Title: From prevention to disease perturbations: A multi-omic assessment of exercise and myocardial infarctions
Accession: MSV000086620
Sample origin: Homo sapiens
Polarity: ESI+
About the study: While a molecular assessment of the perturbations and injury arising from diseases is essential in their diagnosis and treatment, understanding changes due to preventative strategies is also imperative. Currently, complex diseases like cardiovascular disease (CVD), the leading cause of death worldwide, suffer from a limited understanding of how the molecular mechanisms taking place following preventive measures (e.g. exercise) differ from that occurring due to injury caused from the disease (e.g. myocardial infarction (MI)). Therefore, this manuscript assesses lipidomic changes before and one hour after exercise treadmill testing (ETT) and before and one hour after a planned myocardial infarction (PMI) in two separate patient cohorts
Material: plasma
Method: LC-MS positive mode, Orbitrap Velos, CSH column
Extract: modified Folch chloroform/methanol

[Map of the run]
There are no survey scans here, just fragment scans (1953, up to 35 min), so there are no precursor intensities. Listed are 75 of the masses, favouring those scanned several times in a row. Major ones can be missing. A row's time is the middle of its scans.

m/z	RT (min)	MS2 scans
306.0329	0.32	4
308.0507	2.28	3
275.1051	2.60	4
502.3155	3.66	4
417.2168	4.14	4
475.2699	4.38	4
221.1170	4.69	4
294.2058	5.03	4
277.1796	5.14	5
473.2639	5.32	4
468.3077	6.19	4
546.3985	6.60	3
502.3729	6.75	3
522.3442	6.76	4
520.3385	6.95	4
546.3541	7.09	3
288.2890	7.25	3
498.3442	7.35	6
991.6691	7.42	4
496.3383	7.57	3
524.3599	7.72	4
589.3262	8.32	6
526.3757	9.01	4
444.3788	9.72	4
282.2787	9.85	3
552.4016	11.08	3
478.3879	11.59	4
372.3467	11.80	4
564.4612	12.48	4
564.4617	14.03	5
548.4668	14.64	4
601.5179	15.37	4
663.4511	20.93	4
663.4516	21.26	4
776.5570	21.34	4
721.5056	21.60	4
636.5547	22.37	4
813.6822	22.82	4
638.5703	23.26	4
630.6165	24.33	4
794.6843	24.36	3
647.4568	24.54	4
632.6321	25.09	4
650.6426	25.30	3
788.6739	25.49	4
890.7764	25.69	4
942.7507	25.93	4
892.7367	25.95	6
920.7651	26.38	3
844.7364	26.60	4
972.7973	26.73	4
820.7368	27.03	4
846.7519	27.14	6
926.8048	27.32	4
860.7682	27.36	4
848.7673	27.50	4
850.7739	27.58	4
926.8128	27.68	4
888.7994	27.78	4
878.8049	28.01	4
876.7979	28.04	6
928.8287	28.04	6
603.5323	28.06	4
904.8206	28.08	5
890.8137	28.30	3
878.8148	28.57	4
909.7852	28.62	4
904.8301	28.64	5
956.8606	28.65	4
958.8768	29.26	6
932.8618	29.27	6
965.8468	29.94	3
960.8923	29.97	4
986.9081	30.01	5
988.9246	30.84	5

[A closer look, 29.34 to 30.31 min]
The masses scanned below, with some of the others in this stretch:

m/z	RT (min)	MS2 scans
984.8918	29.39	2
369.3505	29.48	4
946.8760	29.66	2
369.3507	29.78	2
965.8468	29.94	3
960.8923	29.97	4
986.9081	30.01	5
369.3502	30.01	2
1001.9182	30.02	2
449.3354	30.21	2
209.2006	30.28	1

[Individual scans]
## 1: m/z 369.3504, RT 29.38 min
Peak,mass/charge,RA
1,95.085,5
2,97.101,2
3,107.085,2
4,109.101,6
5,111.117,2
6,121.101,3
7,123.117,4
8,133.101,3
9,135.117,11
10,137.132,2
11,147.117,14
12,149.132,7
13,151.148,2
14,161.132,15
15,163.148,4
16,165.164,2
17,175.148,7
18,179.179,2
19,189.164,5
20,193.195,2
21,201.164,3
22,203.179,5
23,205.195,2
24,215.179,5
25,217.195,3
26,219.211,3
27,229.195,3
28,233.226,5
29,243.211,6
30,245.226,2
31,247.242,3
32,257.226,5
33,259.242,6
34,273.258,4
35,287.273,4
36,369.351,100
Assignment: Ion formula C27H45+; adduct and structure open.
Fragment ions:
m/z 95.085 C7H11+
m/z 97.101 C7H13+
m/z 107.085 C8H11+
m/z 109.101 C8H13+
m/z 111.117 C8H15+
m/z 121.101 C9H13+
m/z 123.117 C9H15+
m/z 133.101 C10H13+
m/z 135.117 C10H15+
m/z 137.132 C10H17+
m/z 147.117 C11H15+
m/z 149.132 C11H17+
m/z 151.148 C11H19+
m/z 161.132 C12H17+
m/z 163.148 C12H19+
m/z 165.164 C12H21+
m/z 175.148 C13H19+
m/z 179.179 C13H23+
m/z 189.164 C14H21+
m/z 193.195 C14H25+
m/z 201.164 C15H21+
m/z 203.179 C15H23+
m/z 205.195 C15H25+
m/z 215.179 C16H23+
m/z 217.195 C16H25+
m/z 219.211 C16H27+
m/z 229.195 C17H25+
m/z 233.226 C17H29+
m/z 243.211 C18H27+
m/z 245.226 C18H29+
m/z 247.242 C18H31+
m/z 257.226 C19H29+
m/z 259.242 C19H31+
m/z 273.258 C20H33+ loss of C7H12
m/z 287.273 C21H35+ loss of C6H10
m/z 369.351 C27H45+ precursor

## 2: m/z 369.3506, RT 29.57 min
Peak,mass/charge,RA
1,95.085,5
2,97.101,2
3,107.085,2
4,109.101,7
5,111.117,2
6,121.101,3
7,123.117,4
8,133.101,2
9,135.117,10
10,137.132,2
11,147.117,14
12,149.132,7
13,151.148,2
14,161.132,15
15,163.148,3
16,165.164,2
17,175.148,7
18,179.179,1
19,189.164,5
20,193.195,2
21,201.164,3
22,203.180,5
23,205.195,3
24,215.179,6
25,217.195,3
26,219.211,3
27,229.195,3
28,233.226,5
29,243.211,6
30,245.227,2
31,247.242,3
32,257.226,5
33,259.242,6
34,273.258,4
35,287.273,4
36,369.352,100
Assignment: Ion formula C27H45+; adduct and structure open. Likely class: Steroids and steroid derivatives.
Fragment ions:
m/z 95.085 C7H11+
m/z 97.101 C7H13+
m/z 107.085 C8H11+
m/z 109.101 C8H13+
m/z 111.117 C8H15+
m/z 121.101 C9H13+
m/z 123.117 C9H15+
m/z 133.101 C10H13+
m/z 135.117 C10H15+
m/z 137.132 C10H17+
m/z 147.117 C11H15+
m/z 149.132 C11H17+
m/z 151.148 C11H19+
m/z 161.132 C12H17+
m/z 163.148 C12H19+
m/z 165.164 C12H21+
m/z 175.148 C13H19+
m/z 179.179 C13H23+
m/z 189.164 C14H21+
m/z 193.195 C14H25+
m/z 201.164 C15H21+
m/z 203.180 C15H23+
m/z 205.195 C15H25+
m/z 215.179 C16H23+
m/z 217.195 C16H25+
m/z 219.211 C16H27+
m/z 229.195 C17H25+
m/z 233.226 C17H29+
m/z 243.211 C18H27+
m/z 245.227 C18H29+
m/z 247.242 C18H31+
m/z 257.226 C19H29+
m/z 259.242 C19H31+
m/z 273.258 C20H33+ loss of C7H12
m/z 287.273 C21H35+ loss of C6H10
m/z 369.352 C27H45+ precursor

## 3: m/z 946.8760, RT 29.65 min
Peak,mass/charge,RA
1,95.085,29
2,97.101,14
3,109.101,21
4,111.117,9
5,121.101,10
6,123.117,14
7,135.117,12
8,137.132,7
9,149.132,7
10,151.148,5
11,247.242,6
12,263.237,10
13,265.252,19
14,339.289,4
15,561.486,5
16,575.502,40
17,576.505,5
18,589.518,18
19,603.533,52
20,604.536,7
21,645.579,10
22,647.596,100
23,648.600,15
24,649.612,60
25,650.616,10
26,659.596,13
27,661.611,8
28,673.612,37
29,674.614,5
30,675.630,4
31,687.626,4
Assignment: Level 3: TG 57:2 | C60H112O6 | [M+NH4]+.
Fragment ions:
m/z 95.085 C7H11+
m/z 97.101 C7H13+
m/z 109.101 C8H13+
m/z 111.117 C8H15+
m/z 121.101 C9H13+
m/z 123.117 C9H15+
m/z 135.117 C10H15+
m/z 137.132 C10H17+
m/z 149.132 C11H17+
m/z 151.148 C11H19+
m/z 247.242 C18H31+
m/z 263.237 C18H31O+
m/z 265.252 C18H33O+
m/z 339.289 C21H39O3+
m/z 561.486 C36H65O4+
m/z 575.502 C37H67O4+
m/z 589.518 C38H69O4+
m/z 603.533 C39H71O4+
m/z 645.579 C42H77O4+
m/z 647.596 C42H79O4+
m/z 649.612 C42H81O4+
m/z 659.596 C43H79O4+
m/z 661.611 C43H81O4+
m/z 673.612 C44H81O4+
m/z 675.630 C44H83O4+
m/z 687.626 C45H83O4+

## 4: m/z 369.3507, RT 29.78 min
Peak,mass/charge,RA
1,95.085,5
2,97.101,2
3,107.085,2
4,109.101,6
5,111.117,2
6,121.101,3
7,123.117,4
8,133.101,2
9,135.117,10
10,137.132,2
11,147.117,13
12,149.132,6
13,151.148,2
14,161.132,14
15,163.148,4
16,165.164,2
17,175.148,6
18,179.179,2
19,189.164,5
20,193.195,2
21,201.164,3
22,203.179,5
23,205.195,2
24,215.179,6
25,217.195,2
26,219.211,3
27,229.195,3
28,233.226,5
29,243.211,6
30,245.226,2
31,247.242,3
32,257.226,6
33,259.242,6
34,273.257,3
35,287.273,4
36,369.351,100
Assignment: Ion formula C27H45+; adduct and structure open.
Fragment ions:
m/z 95.085 C7H11+
m/z 97.101 C7H13+
m/z 107.085 C8H11+
m/z 109.101 C8H13+
m/z 111.117 C8H15+
m/z 121.101 C9H13+
m/z 123.117 C9H15+
m/z 133.101 C10H13+
m/z 135.117 C10H15+
m/z 137.132 C10H17+
m/z 147.117 C11H15+
m/z 149.132 C11H17+
m/z 151.148 C11H19+
m/z 161.132 C12H17+
m/z 163.148 C12H19+
m/z 165.164 C12H21+
m/z 175.148 C13H19+
m/z 179.179 C13H23+
m/z 189.164 C14H21+
m/z 193.195 C14H25+
m/z 201.164 C15H21+
m/z 203.179 C15H23+
m/z 205.195 C15H25+
m/z 215.179 C16H23+
m/z 217.195 C16H25+
m/z 219.211 C16H27+
m/z 229.195 C17H25+
m/z 233.226 C17H29+
m/z 243.211 C18H27+
m/z 245.226 C18H29+
m/z 247.242 C18H31+
m/z 257.226 C19H29+
m/z 259.242 C19H31+
m/z 273.257 C20H33+ loss of C7H12
m/z 287.273 C21H35+ loss of C6H10
m/z 369.351 C27H45+ precursor

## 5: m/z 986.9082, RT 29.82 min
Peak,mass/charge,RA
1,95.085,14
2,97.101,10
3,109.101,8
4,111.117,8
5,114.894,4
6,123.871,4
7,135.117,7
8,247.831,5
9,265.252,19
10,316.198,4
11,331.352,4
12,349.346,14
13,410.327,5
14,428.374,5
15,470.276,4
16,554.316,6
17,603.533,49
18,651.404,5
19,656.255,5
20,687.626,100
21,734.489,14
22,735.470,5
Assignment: Level 3: TG 60:3 | C63H116O6 | [M+NH4]+.
Fragment ions:
m/z 95.085 C7H11+
m/z 97.101 C7H13+
m/z 109.101 C8H13+
m/z 111.117 C8H15+
m/z 135.117 C10H15+
m/z 265.252 C18H33O+
m/z 349.346 C24H45O+
m/z 410.327 C24H44NO4+
m/z 428.374 C25H50NO4+
m/z 603.533 C39H71O4+
m/z 687.626 C45H83O4+

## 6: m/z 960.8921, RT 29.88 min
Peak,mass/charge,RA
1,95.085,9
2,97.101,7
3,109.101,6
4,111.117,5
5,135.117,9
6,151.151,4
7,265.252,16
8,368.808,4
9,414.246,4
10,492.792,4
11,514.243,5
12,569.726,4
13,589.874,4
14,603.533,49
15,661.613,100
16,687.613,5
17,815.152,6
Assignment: Lipid: TG 58:2 (C61H114O6, [M+NH4]+).
Fragment ions:
m/z 95.085 C7H11+
m/z 97.101 C7H13+
m/z 109.101 C8H13+
m/z 111.117 C8H15+
m/z 135.117 C10H15+
m/z 265.252 C18H33O+
m/z 603.533 C39H71O4+
m/z 661.613 C43H81O4+

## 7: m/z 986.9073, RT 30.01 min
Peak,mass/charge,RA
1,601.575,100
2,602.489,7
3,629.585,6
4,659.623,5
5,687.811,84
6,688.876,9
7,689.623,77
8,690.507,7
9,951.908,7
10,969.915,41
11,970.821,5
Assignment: Ion formula probably C63H120NO6+.

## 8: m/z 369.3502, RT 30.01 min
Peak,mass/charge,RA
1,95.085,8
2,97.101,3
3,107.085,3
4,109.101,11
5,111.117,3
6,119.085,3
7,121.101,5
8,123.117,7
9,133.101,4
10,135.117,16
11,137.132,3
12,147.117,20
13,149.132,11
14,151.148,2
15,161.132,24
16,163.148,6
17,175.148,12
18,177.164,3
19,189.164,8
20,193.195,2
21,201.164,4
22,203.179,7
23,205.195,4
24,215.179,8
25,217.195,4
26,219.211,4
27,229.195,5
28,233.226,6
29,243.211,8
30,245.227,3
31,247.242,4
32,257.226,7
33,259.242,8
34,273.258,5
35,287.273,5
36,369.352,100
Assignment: Ion formula C27H45+; adduct and structure open.
Fragment ions:
m/z 95.085 C7H11+
m/z 97.101 C7H13+
m/z 107.085 C8H11+
m/z 109.101 C8H13+
m/z 111.117 C8H15+
m/z 119.085 C9H11+
m/z 121.101 C9H13+
m/z 123.117 C9H15+
m/z 133.101 C10H13+
m/z 135.117 C10H15+
m/z 137.132 C10H17+
m/z 147.117 C11H15+
m/z 149.132 C11H17+
m/z 151.148 C11H19+
m/z 161.132 C12H17+
m/z 163.148 C12H19+
m/z 175.148 C13H19+
m/z 177.164 C13H21+
m/z 189.164 C14H21+
m/z 193.195 C14H25+
m/z 201.164 C15H21+
m/z 203.179 C15H23+
m/z 205.195 C15H25+
m/z 215.179 C16H23+
m/z 217.195 C16H25+
m/z 219.211 C16H27+
m/z 229.195 C17H25+
m/z 233.226 C17H29+
m/z 243.211 C18H27+
m/z 245.227 C18H29+
m/z 247.242 C18H31+
m/z 257.226 C19H29+
m/z 259.242 C19H31+
m/z 273.258 C20H33+ loss of C7H12
m/z 287.273 C21H35+ loss of C6H10
m/z 369.352 C27H45+ precursor

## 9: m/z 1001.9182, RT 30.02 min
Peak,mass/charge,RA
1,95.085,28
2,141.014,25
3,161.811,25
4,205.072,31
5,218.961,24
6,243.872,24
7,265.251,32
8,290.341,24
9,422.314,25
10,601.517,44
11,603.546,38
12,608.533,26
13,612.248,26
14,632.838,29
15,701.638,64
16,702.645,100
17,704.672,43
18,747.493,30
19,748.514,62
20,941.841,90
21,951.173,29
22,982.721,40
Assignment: Ion formula probably C63H121N2O6+. Another ion of the same compound would help confirm this.
Fragment ions:
m/z 95.085 C7H11+
m/z 265.251 C18H33O+
m/z 422.314 C24H42N2O4+•
m/z 603.546 C38H71N2O3+
m/z 701.638 C41H85N2O6+
m/z 941.841 C60H111NO6+•

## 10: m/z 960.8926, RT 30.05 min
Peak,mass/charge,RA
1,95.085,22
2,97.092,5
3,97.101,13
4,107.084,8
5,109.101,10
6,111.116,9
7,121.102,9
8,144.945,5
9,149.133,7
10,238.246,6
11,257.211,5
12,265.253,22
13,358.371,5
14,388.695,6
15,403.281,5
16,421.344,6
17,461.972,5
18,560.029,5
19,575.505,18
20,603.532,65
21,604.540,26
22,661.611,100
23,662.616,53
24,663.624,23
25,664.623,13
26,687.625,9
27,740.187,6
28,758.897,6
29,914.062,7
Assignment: Lipid: TG 58:2 (C61H114O6, [M+NH4]+).
Fragment ions:
m/z 95.085 C7H11+
m/z 97.101 C7H13+
m/z 109.101 C8H13+
m/z 121.102 C9H13+
m/z 149.133 C11H17+
m/z 257.211 C15H29O3+
m/z 265.253 C18H33O+
m/z 575.505 C37H67O4+
m/z 603.532 C39H71O4+
m/z 604.540 C39H72O4+•
m/z 661.611 C43H81O4+
m/z 687.625 C45H83O4+

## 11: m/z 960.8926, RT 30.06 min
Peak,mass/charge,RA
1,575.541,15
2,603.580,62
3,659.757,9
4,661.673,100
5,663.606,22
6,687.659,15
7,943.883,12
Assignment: Ion formula probably C61H118NO6+. Likely class: Glycerolipids.
Fragment ions:
m/z 575.541 C38H71O3+

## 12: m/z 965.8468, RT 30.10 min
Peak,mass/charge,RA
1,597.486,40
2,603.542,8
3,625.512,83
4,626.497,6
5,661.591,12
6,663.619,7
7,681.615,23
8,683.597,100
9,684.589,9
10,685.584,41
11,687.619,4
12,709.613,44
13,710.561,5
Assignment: This mass peaks at the same time as that of scan 6, and the two masses fit one molecule, C61H114O6, as [M+NH4]+ there and [M+Na]+ here. That would make the ion C61H114NaO6+.
Fragment ions:
m/z 597.486 C37H66NaO4+
m/z 661.591 C44H78NaO2+
m/z 709.613 C45H82NaO4+

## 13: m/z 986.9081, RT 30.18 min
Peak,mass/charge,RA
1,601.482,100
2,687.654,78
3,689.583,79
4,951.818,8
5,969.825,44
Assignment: Ion formula probably C63H120NO6+. Much of the strong signal is not assigned to this ion.

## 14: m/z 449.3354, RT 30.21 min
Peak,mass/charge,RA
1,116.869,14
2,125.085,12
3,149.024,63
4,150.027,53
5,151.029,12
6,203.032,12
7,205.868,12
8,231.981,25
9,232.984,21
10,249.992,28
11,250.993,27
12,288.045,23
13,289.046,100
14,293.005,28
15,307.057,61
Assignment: Ion formula probably C26H45N2O4+. This scan alone may not settle the call.

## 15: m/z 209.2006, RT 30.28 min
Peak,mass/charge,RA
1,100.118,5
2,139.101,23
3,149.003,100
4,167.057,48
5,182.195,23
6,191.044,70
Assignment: Ion formula C13H25N2+; adduct and structure open. This scan alone may not settle the call. Much of the strong signal is not assigned to this ion.

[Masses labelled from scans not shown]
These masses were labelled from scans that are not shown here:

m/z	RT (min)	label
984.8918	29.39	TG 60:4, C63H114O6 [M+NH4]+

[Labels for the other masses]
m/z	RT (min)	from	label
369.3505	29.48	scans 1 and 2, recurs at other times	C27H45+ (perhaps background, or a peak's tail)
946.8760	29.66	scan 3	TG 57:2, C60H112O6 [M+NH4]+
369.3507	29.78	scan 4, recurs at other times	C27H45+ (perhaps background, or a peak's tail)
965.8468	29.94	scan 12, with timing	probably [M+Na]+ of the molecule that gives 960.8923 (TG 58:2)
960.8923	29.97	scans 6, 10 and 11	TG 58:2, C61H114O6 [M+NH4]+
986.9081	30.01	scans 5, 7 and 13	TG 60:3, C63H116O6 [M+NH4]+
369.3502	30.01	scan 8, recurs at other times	C27H45+ (perhaps background, or a peak's tail)
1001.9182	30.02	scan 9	tentatively C63H121N2O6+
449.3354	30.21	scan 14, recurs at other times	tentatively C26H45N2O4+ (perhaps background, or a peak's tail)
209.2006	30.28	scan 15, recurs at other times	probably C13H25N2+ (the spectrum may be mixed) (perhaps background, or a peak's tail)

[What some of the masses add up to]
- At 29.97 min, 2 masses probably come from one molecule, TG 58:2 (C61H114O6): 960.8923 [M+NH4]+ and 965.8468 [M+Na]+.